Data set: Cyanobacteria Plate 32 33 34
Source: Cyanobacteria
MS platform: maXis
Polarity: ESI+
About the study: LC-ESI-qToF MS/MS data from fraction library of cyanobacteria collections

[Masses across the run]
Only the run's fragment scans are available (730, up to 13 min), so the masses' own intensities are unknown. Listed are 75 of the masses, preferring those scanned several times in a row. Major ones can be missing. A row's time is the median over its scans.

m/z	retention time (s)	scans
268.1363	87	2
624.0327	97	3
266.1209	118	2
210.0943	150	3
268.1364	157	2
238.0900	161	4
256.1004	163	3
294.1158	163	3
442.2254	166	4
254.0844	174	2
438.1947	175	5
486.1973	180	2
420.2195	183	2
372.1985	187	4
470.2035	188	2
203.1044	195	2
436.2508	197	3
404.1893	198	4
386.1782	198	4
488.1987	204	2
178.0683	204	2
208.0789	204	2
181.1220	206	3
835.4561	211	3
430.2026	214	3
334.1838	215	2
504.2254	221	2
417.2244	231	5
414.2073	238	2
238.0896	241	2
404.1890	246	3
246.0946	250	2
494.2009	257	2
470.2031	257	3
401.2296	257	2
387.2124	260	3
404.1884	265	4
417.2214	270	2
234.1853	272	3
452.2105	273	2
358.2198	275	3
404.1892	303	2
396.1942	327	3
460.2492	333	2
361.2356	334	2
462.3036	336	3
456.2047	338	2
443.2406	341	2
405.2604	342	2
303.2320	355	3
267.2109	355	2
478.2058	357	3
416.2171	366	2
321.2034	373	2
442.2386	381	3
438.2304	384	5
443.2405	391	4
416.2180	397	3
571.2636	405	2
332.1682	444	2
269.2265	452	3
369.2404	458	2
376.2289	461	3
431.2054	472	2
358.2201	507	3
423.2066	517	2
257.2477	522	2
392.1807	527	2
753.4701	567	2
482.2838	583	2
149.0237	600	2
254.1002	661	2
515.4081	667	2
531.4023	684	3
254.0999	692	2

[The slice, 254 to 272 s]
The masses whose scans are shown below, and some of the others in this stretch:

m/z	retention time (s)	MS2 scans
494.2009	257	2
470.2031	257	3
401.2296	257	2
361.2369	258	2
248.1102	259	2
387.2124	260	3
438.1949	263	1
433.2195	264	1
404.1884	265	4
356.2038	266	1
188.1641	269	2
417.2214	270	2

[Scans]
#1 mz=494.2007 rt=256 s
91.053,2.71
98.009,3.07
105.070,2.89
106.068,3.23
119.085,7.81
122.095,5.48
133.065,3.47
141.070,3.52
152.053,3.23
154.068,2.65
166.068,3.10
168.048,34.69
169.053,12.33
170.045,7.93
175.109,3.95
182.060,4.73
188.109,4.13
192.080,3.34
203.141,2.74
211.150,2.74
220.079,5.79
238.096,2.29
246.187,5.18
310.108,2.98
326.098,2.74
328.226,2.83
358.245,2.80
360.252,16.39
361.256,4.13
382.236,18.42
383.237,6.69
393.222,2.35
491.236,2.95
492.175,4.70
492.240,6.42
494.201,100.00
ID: Fragments with one fitting formula: 141.070 C11H9+, 119.085 C9H11+, 105.070 C8H9+. No confident formula. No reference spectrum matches.

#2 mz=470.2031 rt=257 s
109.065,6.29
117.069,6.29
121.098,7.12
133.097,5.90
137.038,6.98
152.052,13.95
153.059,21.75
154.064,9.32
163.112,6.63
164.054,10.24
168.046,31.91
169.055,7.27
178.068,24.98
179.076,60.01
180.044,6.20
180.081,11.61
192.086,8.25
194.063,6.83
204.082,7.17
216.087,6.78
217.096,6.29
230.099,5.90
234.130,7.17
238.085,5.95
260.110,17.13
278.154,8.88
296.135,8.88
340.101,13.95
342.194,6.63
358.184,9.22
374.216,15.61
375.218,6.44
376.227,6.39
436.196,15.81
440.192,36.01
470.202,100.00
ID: Mass differences fit CH2O to 440.192. Fragments with one fitting formula: 163.112 C11H15O+, 109.065 C7H9O+. No confident formula. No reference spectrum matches.

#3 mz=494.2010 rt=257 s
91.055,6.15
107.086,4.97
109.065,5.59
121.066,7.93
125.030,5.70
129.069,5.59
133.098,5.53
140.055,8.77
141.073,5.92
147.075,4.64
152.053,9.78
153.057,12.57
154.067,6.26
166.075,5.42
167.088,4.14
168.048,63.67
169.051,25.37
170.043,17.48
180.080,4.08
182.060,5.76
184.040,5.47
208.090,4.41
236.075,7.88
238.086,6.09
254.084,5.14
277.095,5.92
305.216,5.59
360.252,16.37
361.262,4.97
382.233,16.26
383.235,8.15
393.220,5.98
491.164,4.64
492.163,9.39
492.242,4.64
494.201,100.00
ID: Fragments with one fitting formula: 147.075 C5H11N2O3+, 121.066 C8H9O+, 107.086 C8H11+. No confident formula. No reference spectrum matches.

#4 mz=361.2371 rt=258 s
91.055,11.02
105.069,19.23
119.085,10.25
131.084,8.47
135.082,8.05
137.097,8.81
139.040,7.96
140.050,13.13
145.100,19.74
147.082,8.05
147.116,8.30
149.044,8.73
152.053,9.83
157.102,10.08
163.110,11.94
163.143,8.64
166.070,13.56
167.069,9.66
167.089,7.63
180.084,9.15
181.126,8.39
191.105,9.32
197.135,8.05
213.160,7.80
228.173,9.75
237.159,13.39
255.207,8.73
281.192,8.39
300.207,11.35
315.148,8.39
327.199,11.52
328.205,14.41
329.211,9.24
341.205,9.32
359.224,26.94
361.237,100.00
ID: Ion formula probably C22H33O4+. A better scan would help confirm this.

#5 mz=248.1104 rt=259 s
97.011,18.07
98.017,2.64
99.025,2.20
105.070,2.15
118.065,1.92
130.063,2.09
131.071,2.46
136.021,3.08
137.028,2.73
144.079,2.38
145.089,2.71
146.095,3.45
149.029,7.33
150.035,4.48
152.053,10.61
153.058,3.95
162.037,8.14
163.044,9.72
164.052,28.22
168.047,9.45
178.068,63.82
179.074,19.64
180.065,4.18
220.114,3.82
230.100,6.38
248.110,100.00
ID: Ion formula probably C14H18NOS+.
Peak formulas, by exact mass: 97.011: C5H5S+; 136.021: C7H6NS+; 146.095: C10H12N+; 149.029: C8H7NS+•; 162.037: C9H8NS+ (loss of C5H10O); 163.044: C9H9NS+•; 164.052: C9H10NS+ (loss of C5H8O); 178.068: C10H12NS+ (loss of C4H6O); 220.114: C13H18NS+ (loss of CO); 230.100: C14H16NS+ (loss of H2O); 248.110: C14H18NOS+ precursor

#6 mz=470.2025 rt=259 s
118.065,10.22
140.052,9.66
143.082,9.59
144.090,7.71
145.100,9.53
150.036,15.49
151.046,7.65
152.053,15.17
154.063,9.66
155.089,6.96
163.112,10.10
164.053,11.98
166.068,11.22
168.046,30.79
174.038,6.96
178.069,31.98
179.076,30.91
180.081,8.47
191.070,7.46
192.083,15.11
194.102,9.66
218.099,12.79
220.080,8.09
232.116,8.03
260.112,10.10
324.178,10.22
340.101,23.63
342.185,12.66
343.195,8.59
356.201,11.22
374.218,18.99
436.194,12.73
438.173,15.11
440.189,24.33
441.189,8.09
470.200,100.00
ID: Mass differences fit CH2O to 440.189, CH4O to 438.173. Fragments with one fitting formula: 118.065 C8H8N+. No confident formula. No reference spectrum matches.

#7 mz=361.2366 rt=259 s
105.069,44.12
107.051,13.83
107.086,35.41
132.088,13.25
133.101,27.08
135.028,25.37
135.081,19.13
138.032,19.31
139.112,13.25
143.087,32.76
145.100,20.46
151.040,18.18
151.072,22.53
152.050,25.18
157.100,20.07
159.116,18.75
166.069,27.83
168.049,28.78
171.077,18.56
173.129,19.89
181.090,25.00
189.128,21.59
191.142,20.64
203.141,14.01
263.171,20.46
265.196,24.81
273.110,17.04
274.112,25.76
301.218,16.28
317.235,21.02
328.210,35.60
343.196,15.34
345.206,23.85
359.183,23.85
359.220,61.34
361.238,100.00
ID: Ion formula probably C22H33O4+.

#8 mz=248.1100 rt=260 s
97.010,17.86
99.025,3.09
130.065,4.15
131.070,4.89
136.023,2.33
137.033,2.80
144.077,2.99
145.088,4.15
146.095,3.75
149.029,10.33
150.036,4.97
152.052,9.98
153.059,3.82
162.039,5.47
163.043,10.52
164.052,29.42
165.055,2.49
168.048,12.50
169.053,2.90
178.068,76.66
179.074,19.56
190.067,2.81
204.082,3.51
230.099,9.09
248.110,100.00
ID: Ion formula probably C14H18NOS+.
Peak formulas, by exact mass: 97.010: C5H5S+; 99.025: C5H7S+; 130.065: C9H8N+; 149.029: C8H7NS+•; 164.052: C9H10NS+ (loss of C5H8O); 178.068: C10H12NS+ (loss of C4H6O); 230.099: C14H16NS+ (loss of H2O); 248.110: C14H18NOS+ precursor

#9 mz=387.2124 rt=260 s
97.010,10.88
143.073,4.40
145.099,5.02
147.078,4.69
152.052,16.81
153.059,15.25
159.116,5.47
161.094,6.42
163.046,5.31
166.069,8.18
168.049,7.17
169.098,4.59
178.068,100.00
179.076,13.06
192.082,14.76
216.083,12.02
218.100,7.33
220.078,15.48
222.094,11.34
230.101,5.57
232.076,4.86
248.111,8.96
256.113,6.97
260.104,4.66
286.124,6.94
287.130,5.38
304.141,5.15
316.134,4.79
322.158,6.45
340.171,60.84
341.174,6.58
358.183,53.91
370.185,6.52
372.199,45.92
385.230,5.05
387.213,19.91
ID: Tentative formulas, best first: C22H31N2O2S+, score 0.13. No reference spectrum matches.

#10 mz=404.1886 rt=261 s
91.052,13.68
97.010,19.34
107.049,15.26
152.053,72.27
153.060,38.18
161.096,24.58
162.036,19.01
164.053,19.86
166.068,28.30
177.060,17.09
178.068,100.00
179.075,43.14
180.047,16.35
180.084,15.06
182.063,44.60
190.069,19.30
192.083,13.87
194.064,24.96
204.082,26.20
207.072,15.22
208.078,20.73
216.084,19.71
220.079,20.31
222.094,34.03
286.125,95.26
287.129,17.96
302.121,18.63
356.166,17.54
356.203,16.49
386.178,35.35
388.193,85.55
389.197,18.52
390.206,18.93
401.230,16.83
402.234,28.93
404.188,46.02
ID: Mass differences fit H2O to 386.178. Tentative formulas, best first: C22H30NO4S+, score 0.48. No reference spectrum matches.

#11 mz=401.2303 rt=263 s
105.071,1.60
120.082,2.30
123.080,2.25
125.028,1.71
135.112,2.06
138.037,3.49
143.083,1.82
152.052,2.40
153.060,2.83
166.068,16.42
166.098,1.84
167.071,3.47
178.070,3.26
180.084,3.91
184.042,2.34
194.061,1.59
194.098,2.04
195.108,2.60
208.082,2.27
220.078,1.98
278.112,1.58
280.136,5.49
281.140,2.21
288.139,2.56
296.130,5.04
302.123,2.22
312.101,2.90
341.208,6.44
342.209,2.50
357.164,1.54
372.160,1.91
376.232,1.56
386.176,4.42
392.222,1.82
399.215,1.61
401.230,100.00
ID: Mass differences fit C2H4O2 to 341.208. Fragments with one fitting formula: 135.112 C5H15N2O2+. No confident formula. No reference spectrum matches.

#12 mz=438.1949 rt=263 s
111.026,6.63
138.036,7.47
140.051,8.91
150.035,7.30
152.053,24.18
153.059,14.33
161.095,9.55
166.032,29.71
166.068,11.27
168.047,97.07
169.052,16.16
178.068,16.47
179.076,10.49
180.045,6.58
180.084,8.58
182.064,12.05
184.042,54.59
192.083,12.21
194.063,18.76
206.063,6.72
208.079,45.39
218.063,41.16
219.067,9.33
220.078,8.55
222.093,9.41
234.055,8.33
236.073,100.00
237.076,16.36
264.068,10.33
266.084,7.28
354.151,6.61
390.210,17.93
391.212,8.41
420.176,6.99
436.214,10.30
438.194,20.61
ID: Tentative formulas, best first: C22H32NO6S+, score 0.40. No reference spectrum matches.

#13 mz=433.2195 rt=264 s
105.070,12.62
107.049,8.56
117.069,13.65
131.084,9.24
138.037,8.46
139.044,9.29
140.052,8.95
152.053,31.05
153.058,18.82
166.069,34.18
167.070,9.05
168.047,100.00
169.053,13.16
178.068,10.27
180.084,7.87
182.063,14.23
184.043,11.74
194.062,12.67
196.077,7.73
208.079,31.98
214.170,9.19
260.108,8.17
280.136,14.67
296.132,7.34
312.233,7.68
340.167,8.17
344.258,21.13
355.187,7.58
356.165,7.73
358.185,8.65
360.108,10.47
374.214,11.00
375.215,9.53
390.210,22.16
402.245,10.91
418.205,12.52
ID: Fragments with one fitting formula: 105.070 C8H9+. Tentative formulas, best first: C20H37N2O4S2+, score 0.13. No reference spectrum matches.

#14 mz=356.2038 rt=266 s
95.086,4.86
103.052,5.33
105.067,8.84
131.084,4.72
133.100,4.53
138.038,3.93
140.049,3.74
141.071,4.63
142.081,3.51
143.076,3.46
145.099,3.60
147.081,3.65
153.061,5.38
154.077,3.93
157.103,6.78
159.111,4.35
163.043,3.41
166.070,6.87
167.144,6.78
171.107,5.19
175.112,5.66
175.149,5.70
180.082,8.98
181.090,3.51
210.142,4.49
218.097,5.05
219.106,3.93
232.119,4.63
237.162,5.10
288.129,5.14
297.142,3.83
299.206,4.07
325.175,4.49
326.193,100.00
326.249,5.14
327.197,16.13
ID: Mass differences fit CH2O to 326.193. Fragments with one fitting formula: 167.144 C11H19O+. No confident formula. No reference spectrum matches.

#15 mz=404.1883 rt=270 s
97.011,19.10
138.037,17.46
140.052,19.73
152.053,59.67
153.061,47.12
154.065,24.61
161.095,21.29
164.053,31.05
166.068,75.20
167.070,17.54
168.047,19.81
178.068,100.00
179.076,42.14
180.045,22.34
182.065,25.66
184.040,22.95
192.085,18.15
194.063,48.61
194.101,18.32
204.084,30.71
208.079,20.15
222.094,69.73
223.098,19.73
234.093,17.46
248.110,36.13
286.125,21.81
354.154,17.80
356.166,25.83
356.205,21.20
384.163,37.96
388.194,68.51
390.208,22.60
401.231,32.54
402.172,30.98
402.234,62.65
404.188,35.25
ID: Ion formula probably C22H30NO4S+.
Peak formulas, by exact mass: 97.011: C5H5S+; 138.037: C7H8NS+; 140.052: C7H10NS+; 154.065: C11H8N+; 161.095: C11H13O+; 164.053: C9H10NS+; 178.068: C10H12NS+; 179.076: C10H13NS+•; 182.065: C9H12NOS+; 184.040: C11H6NO2+; 192.085: C11H14NS+; 194.063: C10H12NOS+; 204.084: C12H14NS+; 208.079: C11H14NOS+; 222.094: C12H16NOS+; 248.110: C14H18NOS+; 286.125: C17H20NOS+; 354.154: C21H24NO2S+; 356.166: C21H26NO2S+ (loss of CH4O2); 404.188: C22H30NO4S+ precursor

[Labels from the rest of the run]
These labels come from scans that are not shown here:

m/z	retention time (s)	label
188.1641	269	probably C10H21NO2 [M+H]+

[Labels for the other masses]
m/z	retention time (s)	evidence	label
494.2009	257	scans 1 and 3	no label
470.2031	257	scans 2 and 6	no label
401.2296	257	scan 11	no label
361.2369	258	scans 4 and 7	tentatively C22H33O4+
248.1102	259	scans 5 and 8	tentatively C14H18NOS+
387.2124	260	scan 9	no label
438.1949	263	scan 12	no label
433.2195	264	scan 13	no label
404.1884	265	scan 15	tentatively C22H30NO4S+
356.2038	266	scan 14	no label
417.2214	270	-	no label